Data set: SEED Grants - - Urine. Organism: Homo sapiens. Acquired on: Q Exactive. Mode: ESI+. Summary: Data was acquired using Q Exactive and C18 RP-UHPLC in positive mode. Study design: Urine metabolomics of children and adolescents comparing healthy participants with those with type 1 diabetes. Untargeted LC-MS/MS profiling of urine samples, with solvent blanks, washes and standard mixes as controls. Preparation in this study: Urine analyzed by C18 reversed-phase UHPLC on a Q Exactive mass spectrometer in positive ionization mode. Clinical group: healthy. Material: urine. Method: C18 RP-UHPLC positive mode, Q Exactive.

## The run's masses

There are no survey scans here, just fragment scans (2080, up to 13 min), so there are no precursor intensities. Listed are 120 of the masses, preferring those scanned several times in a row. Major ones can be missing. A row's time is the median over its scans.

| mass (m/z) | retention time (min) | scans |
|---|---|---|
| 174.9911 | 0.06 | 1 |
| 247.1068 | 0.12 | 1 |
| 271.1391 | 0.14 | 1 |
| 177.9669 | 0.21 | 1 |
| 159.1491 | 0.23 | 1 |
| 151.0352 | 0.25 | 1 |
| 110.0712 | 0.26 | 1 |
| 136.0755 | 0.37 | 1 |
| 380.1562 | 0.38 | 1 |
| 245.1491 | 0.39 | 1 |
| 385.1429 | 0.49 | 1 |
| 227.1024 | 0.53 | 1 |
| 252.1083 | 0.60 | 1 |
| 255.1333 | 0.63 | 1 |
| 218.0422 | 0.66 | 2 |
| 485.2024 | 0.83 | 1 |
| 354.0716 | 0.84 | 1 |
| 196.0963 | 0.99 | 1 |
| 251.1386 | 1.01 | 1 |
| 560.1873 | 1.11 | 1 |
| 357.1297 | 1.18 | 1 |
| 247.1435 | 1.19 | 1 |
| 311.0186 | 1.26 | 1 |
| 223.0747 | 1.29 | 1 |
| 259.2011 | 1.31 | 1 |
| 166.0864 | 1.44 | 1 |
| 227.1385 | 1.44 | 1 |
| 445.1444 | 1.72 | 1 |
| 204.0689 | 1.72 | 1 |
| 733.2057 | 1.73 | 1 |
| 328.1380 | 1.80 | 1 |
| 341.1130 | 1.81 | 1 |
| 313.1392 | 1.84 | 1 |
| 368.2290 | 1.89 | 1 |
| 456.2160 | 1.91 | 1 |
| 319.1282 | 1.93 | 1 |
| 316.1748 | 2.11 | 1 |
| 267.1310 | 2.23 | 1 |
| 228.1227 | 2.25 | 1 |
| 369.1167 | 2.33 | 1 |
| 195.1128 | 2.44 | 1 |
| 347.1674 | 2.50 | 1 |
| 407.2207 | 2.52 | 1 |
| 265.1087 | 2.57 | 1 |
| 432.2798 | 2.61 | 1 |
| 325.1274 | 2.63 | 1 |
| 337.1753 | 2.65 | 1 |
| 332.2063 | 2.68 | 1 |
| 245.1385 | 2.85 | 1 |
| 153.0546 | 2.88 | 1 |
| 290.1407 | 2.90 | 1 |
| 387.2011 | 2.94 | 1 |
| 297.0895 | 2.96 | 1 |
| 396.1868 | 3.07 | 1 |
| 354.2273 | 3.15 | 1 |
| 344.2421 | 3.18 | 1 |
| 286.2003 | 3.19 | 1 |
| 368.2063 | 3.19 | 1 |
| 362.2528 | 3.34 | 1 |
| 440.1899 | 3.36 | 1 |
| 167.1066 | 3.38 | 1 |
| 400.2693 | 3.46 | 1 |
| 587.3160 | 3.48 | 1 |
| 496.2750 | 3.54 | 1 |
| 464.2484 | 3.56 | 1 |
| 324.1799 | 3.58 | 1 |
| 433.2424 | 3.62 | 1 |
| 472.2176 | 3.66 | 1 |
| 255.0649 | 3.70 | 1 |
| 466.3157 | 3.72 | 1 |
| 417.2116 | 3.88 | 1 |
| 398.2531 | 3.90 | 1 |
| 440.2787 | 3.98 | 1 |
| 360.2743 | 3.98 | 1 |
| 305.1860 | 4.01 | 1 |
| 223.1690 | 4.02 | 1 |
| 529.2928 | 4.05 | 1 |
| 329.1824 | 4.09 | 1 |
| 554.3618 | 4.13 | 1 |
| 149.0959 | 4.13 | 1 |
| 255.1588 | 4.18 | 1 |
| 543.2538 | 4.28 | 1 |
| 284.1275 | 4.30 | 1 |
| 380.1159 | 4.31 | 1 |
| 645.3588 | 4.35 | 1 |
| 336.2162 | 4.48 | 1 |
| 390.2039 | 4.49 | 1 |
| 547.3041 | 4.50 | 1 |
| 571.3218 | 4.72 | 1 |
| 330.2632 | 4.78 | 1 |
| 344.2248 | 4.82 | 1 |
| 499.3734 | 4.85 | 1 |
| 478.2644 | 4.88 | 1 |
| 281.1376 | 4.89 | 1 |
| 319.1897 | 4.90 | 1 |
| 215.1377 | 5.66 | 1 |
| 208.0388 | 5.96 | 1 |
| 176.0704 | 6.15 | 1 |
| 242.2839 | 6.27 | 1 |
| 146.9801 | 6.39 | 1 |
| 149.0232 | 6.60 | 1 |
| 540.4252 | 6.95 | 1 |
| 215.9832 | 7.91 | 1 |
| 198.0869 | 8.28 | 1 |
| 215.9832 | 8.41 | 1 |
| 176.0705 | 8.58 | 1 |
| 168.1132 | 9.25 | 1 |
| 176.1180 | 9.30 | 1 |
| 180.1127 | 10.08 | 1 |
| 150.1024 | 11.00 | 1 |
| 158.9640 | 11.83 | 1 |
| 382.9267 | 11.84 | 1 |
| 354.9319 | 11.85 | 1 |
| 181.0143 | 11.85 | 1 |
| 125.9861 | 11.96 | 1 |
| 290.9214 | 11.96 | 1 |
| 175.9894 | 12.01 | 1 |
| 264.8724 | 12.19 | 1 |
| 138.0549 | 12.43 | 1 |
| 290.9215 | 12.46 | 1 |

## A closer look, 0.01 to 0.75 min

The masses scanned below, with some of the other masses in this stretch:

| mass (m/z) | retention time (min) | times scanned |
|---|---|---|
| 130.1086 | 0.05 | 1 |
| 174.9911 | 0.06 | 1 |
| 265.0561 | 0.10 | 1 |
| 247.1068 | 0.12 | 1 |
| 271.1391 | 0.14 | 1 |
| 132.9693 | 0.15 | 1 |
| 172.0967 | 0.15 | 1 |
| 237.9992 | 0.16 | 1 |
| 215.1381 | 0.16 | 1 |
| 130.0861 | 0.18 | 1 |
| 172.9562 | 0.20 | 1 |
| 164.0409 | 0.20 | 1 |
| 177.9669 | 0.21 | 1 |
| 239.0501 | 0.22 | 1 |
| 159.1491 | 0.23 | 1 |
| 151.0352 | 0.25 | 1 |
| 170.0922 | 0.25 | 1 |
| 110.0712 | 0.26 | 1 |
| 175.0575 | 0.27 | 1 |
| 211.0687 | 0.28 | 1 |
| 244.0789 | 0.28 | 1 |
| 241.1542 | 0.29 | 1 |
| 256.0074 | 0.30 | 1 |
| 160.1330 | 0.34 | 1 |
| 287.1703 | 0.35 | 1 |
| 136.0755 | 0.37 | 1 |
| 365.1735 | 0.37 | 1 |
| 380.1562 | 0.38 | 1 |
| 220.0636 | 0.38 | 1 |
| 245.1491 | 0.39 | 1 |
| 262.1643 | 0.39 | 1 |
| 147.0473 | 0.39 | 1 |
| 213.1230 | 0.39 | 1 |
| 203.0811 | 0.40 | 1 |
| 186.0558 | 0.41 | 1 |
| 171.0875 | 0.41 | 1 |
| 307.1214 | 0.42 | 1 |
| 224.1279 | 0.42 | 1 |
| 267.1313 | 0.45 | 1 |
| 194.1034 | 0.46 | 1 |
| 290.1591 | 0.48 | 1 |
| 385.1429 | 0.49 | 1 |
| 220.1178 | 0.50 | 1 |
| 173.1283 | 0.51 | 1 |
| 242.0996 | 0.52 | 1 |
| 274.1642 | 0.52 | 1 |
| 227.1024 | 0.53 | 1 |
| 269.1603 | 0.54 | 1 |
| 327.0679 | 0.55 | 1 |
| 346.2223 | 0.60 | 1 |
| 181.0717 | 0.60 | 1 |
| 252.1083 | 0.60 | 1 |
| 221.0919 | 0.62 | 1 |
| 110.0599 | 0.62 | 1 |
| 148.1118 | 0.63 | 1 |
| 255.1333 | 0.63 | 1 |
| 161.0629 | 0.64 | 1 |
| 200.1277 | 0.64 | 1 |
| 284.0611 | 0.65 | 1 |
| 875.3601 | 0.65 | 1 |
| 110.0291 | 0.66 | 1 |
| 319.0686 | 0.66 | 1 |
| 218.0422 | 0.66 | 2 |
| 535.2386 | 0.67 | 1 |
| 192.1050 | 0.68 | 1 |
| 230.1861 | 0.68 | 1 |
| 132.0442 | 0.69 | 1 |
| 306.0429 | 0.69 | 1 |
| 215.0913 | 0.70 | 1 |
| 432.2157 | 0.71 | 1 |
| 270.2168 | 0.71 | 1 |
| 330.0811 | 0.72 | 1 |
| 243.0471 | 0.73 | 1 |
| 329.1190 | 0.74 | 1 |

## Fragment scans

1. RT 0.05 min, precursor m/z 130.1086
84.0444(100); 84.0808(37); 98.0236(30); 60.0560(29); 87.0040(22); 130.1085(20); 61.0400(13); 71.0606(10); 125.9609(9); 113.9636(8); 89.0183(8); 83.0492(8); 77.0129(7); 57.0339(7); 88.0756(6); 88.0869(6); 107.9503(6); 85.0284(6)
Best ion formula, uncertain: C4H12N5+. This spectrum alone may not be enough to confirm it.

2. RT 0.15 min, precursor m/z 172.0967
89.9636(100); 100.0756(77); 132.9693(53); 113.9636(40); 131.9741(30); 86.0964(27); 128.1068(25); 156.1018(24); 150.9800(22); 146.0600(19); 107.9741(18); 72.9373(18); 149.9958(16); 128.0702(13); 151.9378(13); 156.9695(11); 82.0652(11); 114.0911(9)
Best ion formula, uncertain: C8H14NO3+. Some main peaks are unassigned, so the spectrum may be mixed.

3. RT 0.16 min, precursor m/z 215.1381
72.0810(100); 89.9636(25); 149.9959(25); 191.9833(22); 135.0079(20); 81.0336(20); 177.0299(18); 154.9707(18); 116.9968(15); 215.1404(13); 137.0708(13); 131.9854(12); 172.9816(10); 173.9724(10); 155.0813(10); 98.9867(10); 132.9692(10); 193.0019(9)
Best ion formula, uncertain: C10H19N2O3+. A better scan would help confirm this. Some main peaks are unassigned, so the spectrum may be mixed.

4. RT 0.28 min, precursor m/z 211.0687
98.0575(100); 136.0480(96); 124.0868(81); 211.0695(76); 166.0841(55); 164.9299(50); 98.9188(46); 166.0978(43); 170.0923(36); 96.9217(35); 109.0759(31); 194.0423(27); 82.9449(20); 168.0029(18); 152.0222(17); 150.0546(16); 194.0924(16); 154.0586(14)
Best ion formula, uncertain: C7H12N2NaO4+. This spectrum alone may not be enough to confirm it. Some main peaks are unassigned, so the spectrum may be mixed.

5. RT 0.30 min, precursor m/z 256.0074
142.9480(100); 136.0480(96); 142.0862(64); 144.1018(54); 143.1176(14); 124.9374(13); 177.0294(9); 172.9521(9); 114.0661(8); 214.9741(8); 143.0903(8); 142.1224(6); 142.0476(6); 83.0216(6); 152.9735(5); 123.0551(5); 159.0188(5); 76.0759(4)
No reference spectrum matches. Formula: undetermined.

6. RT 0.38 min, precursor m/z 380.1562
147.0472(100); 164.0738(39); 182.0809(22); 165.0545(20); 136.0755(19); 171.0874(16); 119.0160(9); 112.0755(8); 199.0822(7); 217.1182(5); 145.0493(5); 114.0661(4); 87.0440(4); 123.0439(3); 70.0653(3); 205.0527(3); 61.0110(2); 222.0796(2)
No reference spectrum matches. Formula: undetermined. Small ions: 171.0874 C6H11N4O2+, 136.0755 C8H10NO+, 112.0755 C6H10NO+. Possible markers: 136.0755 (tyrosine immonium).

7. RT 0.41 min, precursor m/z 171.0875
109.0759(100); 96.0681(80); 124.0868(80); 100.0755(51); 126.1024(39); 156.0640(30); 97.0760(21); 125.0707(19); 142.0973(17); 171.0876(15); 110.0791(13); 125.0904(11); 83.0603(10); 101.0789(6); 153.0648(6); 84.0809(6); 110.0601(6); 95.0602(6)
Ion formula C6H11N4O2+; adduct and structure open.

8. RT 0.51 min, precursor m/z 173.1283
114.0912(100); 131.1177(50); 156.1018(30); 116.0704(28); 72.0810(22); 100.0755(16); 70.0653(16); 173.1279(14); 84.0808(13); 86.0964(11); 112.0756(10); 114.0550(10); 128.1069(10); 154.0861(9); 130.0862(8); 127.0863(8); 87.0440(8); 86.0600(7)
Ion formula C8H17N2O2+; adduct and structure open. A better scan would help confirm this.
Peak assignments:
  m/z 173.1279 precursor
  m/z 156.1018 C8H14NO2+ (loss of NH3)
  m/z 131.1177 C6H15N2O+ (loss of C2H2O)
  m/z 130.0862 C6H12NO2+ (loss of C2H5N)
  m/z 128.1069 C7H14NO+ (loss of CH3NO)
  m/z 127.0863 C6H11N2O+ (loss of C2H6O)
  m/z 116.0704 C5H10NO2+ (loss of C3H7N)
  m/z 114.0912 C6H12NO+ (loss of C2H5NO)
  m/z 114.0550 C5H8NO2+ (loss of C3H9N)
  m/z 112.0756 C6H10NO+ (loss of C2H7NO)
  m/z 100.0755 C5H10NO+ (loss of C3H7NO)
  m/z 87.0440 C4H7O2+ (loss of C4H10N2)
  m/z 86.0964 C5H12N+ (loss of C3H5NO2)
  m/z 86.0600 C4H8NO+ (loss of C4H9NO)
  m/z 84.0808 C5H10N+ (loss of C3H7NO2)
  m/z 72.0810 C4H10N+ (loss of C4H7NO2)
  m/z 70.0653 C4H8N+ (loss of C4H9NO2)

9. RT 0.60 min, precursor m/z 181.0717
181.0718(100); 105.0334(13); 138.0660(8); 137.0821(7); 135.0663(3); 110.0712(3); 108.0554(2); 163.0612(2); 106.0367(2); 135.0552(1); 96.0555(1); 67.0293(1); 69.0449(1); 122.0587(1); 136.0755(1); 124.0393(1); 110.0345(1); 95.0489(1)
Ion formula C7H9N4O2+; adduct and structure open.
Peak assignments:
  m/z 181.0718 precursor
  m/z 163.0612 C7H7N4O+ (loss of H2O)
  m/z 138.0660 C6H8N3O+ (loss of HNCO)
  m/z 137.0821 C6H9N4+ (loss of CO2)
  m/z 135.0663 C6H7N4+ (loss of CH2O2)
  m/z 124.0393 C6H6NO2+ (loss of CH3N3)
  m/z 110.0712 C5H8N3+ (loss of C2HNO2)
  m/z 110.0345 C4H4N3O+ (loss of C3H5NO)
  m/z 108.0554 C5H6N3+ (loss of C2H3NO2)
  m/z 96.0555 C4H6N3+ (loss of C3H3NO2)
  m/z 69.0449 C3H5N2+ (loss of C4H4N2O2)
  m/z 67.0293 C3H3N2+ (loss of C4H6N2O2)

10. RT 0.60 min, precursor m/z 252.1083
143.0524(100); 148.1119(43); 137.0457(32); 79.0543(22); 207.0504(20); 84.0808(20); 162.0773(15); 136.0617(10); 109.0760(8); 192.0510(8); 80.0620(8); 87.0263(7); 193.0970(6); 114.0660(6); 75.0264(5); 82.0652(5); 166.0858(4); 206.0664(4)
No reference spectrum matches. Candidate ion formulas, none certain: C10H22NO2S2+, score 0.15. Neutral losses: C2H7N to 207.0504. Small ions: 162.0773 C7H8N5+, 137.0457 C5H5N4O+, 136.0617 C5H6N5+, 114.0660 C4H8N3O+, 109.0760 C6H9N2+, 84.0808 C5H10N+. Possible markers: 84.0808 (lysine or pipecolate immonium).

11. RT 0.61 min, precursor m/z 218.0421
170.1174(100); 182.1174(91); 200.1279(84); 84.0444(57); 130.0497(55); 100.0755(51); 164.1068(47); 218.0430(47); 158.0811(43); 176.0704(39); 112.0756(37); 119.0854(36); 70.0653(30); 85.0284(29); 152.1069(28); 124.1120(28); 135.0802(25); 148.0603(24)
Best ion formula, uncertain: C9H9NNaO4+. Another ion of the same compound would help confirm this. Some main peaks are unassigned, so the spectrum may be mixed.

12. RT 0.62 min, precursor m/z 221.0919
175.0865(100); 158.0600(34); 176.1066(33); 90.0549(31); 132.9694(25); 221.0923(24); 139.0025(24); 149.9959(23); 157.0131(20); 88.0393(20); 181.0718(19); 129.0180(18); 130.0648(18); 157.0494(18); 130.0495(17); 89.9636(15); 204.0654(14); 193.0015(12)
Likely formula C11H12N2O3 ([M+H]+, ion C11H13N2O3+).

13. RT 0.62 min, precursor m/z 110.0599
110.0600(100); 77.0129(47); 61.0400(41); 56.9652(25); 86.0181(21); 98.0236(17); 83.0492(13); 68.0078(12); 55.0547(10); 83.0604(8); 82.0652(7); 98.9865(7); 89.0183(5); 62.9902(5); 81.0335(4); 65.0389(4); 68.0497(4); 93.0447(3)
Best ion formula, uncertain: C6H8NO+. Some main peaks are unassigned, so the spectrum may be mixed.

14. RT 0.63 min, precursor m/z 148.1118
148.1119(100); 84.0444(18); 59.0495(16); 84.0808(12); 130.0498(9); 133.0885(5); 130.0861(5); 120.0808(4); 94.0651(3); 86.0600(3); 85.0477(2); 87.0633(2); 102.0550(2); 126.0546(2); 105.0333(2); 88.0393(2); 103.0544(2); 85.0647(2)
Ion formula C10H14N+; adduct and structure open. Possibly formed in the source.

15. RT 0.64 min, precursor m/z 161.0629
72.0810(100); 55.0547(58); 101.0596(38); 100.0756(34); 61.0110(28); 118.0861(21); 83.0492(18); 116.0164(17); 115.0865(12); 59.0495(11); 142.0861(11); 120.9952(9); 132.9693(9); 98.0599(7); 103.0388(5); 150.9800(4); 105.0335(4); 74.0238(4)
Ion formula C7H13O2S+; adduct and structure open. Another ion of the same compound would help confirm this. Some main peaks are unassigned, so the spectrum may be mixed.

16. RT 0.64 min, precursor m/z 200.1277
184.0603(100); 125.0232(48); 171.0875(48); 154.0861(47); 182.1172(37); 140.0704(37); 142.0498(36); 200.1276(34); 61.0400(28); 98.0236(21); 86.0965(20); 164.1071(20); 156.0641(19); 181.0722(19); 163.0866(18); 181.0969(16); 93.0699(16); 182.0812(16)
Best ion formula, uncertain: C10H18NO3+.

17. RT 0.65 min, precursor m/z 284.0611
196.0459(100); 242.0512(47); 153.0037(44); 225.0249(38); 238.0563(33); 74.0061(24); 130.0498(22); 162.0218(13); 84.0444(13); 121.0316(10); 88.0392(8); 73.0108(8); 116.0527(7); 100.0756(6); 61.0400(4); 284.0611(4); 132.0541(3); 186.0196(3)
Best ion formula, uncertain: C9H18NO5S2+.
Peak assignments:
  m/z 284.0611 precursor
  m/z 242.0512 C7H16NO4S2+ (loss of C2H2O)
  m/z 238.0563 C8H16NO3S2+ (loss of CH2O2)
  m/z 225.0249 C7H13O4S2+ (loss of C2H5NO)
  m/z 196.0459 C6H14NO2S2+ (loss of C3H4O3)
  m/z 162.0218 C5H8NO3S+ (loss of C4H10O2S)
  m/z 153.0037 C4H9O2S2+ (loss of C5H9NO3)
  m/z 130.0498 C5H8NO3+ (loss of C4H10O2S2)
  m/z 121.0316 C4H9O2S+ (loss of C5H9NO3S)
  m/z 116.0527 C5H10NS+ (loss of C4H8O5S)
  m/z 100.0756 C5H10NO+ (loss of C4H8O4S2)
  m/z 88.0392 C3H6NO2+ (loss of C6H12O3S2)
  m/z 84.0444 C4H6NO+
  m/z 74.0061 C2H4NS+
  m/z 73.0108 C3H5S+

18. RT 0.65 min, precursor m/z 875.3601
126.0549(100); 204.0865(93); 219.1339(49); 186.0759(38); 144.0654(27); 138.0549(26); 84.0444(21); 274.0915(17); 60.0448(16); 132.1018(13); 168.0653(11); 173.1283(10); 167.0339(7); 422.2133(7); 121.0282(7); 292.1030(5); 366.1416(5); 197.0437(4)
Best ion formula, uncertain: C34H59N4O22+.
Peak assignments:
  m/z 422.2133 C17H32N3O9+
  m/z 292.1030 C11H18NO8+
  m/z 274.0915 C11H16NO7+
  m/z 219.1339 C9H19N2O4+
  m/z 204.0865 C8H14NO5+
  m/z 197.0437 C9H9O5+
  m/z 186.0759 C8H12NO4+
  m/z 173.1283 C8H17N2O2+
  m/z 168.0653 C8H10NO3+
  m/z 167.0339 C8H7O4+
  m/z 144.0654 C6H10NO3+
  m/z 138.0549 C7H8NO2+
  m/z 132.1018 C6H14NO2+
  m/z 126.0549 C6H8NO2+
  m/z 121.0282 C7H5O2+
  m/z 84.0444 C4H6NO+
  m/z 60.0448 C2H6NO+

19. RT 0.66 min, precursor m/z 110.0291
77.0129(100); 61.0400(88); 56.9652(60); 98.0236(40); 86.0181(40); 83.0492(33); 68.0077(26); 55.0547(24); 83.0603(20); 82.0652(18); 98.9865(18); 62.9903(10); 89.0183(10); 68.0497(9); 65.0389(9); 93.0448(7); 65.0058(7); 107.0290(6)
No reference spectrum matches. Formula: undetermined.

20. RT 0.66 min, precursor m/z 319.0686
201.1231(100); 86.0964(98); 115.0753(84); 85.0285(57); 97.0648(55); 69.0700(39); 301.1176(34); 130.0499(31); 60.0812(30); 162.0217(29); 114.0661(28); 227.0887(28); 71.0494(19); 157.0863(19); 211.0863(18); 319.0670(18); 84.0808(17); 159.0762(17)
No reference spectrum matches. Formula: undetermined. Small ions: 159.0762 C6H11N2O3+, 157.0863 C8H13O3+, 130.0499 C5H8NO3+, 115.0753 C6H11O2+, 114.0661 C4H8N3O+, 97.0648 C6H9O+, 86.0964 C5H12N+, 85.0285 C4H5O2+, 84.0808 C5H10N+, 71.0494 C4H7O+, 69.0700 C5H9+, 60.0812 C3H10N+. Possible markers: 86.0964 (leucine or isoleucine immonium), 85.0285 (the acylcarnitine marker), 84.0808 (lysine or pipecolate immonium).

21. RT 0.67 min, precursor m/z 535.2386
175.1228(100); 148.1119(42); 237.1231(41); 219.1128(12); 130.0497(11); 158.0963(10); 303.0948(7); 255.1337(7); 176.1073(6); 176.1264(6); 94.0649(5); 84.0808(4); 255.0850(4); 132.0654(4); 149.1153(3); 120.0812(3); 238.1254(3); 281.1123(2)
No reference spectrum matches. Formula: undetermined. Small ions: 158.0963 C11H12N+, 148.1119 C10H14N+, 130.0497 C5H8NO3+, 94.0649 C6H8N+.

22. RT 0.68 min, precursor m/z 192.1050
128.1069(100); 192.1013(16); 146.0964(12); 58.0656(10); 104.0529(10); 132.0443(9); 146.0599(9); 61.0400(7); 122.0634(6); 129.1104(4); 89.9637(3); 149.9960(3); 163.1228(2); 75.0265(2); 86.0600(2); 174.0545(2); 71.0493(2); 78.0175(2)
Likely formula C8H17NO2S ([M+H]+, ion C8H18NO2S+).
Peak assignments:
  m/z 128.1069 C7H14NO+ (loss of CH4OS)
  m/z 122.0634 C4H12NOS+ (loss of C4H6O)
  m/z 104.0529 C4H10NS+ (loss of C4H8O2)
  m/z 58.0656 C3H8N+ (loss of C5H10O2S)

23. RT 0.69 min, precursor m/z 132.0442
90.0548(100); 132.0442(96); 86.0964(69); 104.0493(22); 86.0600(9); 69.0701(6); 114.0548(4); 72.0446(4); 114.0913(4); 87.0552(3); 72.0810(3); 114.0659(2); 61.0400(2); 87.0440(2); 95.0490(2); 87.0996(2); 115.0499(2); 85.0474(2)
Ion formula C8H6NO+; adduct and structure open. Another ion of the same compound would help confirm this.

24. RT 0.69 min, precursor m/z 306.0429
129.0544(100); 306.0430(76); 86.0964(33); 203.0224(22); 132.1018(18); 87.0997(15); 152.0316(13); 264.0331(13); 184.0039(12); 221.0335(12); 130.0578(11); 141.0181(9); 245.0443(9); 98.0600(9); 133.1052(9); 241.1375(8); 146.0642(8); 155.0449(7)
Likely formula C9H17NO5S2 ([M+Na]+, ion C9H17NNaO5S2+). Another ion of the same compound would help confirm this.
Peak assignments:
  m/z 306.0430 precursor
  m/z 264.0331 C7H15NNaO4S2+ (loss of C2H2O)
  m/z 245.0443 C8H14NaO5S+ (loss of CH3NS)
  m/z 184.0039 C5H7NNaO3S+ (loss of C4H10O2S)
  m/z 152.0316 C5H7NNaO3+ (loss of C4H10O2S2)
  m/z 146.0642 C6H12NOS+ (loss of C3H5NaO4S)
  m/z 141.0181 C6H5O4+
  m/z 132.1018 C6H14NO2+ (loss of C3H3NaO3S2)
  m/z 129.0544 C6H9O3+ (loss of C3H8NNaO2S2)
  m/z 98.0600 C5H8NO+
  m/z 86.0964 C5H12N+

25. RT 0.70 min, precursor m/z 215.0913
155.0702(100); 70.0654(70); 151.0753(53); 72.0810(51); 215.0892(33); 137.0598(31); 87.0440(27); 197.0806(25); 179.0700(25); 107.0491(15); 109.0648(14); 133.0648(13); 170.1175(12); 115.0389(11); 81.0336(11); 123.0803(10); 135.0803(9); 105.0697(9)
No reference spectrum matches. Formula: undetermined. Neutral losses: H2O to 197.0806, 2 H2O to 179.0700, C2H4O2 to 155.0702, CH2O2 + H2O to 151.0753. Small ions: 155.0702 C8H11O3+, 137.0598 C8H9O2+, 135.0803 C9H11O+, 123.0803 C8H11O+, 115.0389 C5H7O3+, 109.0648 C7H9O+, 107.0491 C7H7O+, 105.0697 C8H9+, 87.0440 C4H7O2+, 81.0336 C5H5O+, 72.0810 C4H10N+, 70.0654 C4H8N+. Possible markers: 70.0654 (proline immonium).

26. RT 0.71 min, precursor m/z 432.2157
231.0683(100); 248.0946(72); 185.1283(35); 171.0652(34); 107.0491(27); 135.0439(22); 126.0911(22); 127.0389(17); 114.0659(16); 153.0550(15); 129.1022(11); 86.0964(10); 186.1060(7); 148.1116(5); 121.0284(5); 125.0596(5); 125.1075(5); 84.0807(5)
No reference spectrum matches. Candidate ion formulas, none certain: C19H34N3O6S+, score 0.50. The first would be C19H33N3O6S as [M+H]+. Assuming C19H34N3O6S+: peaks explained: 248.0946 C10H18NO4S+, 231.0683 C10H15O4S+, 186.1060 C8H16N3S+, 185.1283 C9H17N2O2+, 171.0652 C8H11O4+, 153.0550 C8H9O3+, 148.1116 C10H14N+, 135.0439 C8H7O2+, 129.1022 C6H13N2O+, 127.0389 C6H7O3+, 126.0911 C7H12NO+, 125.1075 C7H13N2+, 125.0596 C7H9O2+, 121.0284 C7H5O2+, 114.0659 C4H8N3O+, 107.0491 C7H7O+, 86.0964 C5H12N+, 84.0807 C5H10N+.

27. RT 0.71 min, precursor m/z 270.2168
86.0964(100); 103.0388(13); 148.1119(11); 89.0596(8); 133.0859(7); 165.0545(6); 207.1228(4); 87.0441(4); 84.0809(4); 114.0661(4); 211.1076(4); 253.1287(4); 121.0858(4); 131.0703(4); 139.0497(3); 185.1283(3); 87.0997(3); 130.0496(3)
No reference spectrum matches. Candidate ion formulas, none certain: C14H28N3O2+, score 0.13. Small ions: 89.0596 C4H9O2+, 86.0964 C5H12N+. Possible markers: 86.0964 (leucine or isoleucine immonium).

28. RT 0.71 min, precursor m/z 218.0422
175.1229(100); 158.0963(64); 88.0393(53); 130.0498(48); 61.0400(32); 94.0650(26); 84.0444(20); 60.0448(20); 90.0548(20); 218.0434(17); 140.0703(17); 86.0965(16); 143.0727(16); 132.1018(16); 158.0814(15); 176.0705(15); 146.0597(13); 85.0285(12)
Ion formula C9H9NNaO4+; adduct and structure open. Another ion of the same compound would help confirm this. Some main peaks are unassigned, so the spectrum may be mixed.

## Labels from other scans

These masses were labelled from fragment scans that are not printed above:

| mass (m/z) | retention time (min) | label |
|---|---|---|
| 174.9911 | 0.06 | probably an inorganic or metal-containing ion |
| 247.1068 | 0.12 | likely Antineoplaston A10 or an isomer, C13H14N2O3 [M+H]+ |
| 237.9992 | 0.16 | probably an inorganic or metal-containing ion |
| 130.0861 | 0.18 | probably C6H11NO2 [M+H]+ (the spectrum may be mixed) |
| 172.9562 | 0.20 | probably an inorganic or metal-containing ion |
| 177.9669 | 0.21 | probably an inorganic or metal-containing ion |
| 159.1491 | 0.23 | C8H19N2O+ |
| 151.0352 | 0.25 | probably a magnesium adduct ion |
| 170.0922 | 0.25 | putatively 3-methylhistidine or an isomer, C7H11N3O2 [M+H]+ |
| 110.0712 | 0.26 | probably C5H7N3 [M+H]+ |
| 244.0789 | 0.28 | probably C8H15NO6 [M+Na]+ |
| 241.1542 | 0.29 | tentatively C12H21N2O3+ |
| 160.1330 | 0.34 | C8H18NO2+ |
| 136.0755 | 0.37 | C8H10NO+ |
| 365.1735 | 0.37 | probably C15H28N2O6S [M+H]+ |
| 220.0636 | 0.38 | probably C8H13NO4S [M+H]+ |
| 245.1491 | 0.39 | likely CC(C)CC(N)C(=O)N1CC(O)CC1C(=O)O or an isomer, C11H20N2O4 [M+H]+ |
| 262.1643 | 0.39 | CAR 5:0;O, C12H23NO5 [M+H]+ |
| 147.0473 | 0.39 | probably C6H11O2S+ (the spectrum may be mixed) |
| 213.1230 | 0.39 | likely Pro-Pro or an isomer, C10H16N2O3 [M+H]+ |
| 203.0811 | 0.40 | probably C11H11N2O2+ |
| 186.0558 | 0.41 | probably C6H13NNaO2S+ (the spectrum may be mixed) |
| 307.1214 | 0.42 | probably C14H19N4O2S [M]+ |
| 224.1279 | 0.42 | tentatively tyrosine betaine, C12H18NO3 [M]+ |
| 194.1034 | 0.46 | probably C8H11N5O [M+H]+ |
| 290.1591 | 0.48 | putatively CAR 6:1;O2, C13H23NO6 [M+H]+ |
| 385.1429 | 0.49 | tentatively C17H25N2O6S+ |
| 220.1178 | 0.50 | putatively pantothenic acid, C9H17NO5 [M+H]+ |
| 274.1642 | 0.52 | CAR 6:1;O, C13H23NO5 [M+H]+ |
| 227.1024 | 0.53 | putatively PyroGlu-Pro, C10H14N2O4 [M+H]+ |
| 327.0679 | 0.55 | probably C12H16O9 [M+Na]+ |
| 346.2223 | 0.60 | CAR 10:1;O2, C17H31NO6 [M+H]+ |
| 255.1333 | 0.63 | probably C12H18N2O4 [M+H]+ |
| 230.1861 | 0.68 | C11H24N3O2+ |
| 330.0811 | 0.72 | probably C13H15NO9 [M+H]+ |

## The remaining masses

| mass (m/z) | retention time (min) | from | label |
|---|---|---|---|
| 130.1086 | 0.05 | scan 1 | tentatively C4H12N5+ |
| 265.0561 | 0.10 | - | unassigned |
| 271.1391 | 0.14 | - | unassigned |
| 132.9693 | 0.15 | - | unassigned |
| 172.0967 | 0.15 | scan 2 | tentatively C8H14NO3+ (the spectrum may be mixed) |
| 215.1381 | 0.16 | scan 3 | tentatively C10H19N2O3+ (the spectrum may be mixed) |
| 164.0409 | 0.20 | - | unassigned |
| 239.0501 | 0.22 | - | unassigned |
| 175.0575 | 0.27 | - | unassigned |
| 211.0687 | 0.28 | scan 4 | tentatively C7H12N2NaO4+ (the spectrum may be mixed) |
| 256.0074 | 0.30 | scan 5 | unassigned |
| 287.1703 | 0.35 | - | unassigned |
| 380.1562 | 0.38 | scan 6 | unassigned |
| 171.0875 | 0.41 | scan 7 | probably C6H11N4O2+ |
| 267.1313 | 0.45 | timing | probably [M+Na]+ of the molecule that gives 245.1491 (likely CC(C)CC(N)C(=O)N1CC(O)CC1C(=O)O or an isomer) |
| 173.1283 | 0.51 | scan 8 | probably C8H17N2O2+ |
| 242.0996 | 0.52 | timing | probably [M+Na]+ of the molecule that gives 220.1178 (putatively pantothenic acid) |
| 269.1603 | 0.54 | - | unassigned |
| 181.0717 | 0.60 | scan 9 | C7H9N4O2+ |
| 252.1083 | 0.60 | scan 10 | unassigned |
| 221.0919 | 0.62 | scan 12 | probably C11H12N2O3 [M+H]+ |
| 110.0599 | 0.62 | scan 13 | tentatively C6H8NO+ (the spectrum may be mixed) |
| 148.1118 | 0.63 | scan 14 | probably C10H14N+ |
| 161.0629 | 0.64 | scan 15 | probably C7H13O2S+ (the spectrum may be mixed) |
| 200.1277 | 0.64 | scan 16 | tentatively C10H18NO3+ |
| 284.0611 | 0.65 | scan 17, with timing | probably [M+H]+ of the molecule that gives 306.0429 (C9H17NO5S2) |
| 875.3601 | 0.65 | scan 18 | tentatively C34H59N4O22+ |
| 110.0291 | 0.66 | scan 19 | unassigned |
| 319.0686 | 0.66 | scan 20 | unassigned |
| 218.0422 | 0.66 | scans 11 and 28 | tentatively C9H9NNaO4+ (the spectrum may be mixed) |
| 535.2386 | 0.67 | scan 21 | unassigned |
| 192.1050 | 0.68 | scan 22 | probably C8H17NO2S [M+H]+ |
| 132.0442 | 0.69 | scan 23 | probably C8H6NO+ |
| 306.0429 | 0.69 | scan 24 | probably C9H17NO5S2 [M+Na]+ |
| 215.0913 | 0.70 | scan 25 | unassigned |
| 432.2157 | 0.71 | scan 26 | unassigned |
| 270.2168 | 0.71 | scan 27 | unassigned |
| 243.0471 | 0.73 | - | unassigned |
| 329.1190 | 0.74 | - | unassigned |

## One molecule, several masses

- At 0.39 min, 2 masses probably come from one molecule, likely CC(C)CC(N)C(=O)N1CC(O)CC1C(=O)O or an isomer (C11H20N2O4): 245.1491 [M+H]+ and 267.1313 [M+Na]+.
- At 0.50 min, 2 masses probably come from one molecule, putatively pantothenic acid (C9H17NO5): 220.1178 [M+H]+ and 242.0996 [M+Na]+.
- At 0.69 min, 2 masses probably come from one molecule, C9H17NO5S2: 306.0429 [M+Na]+ and 284.0611 [M+H]+.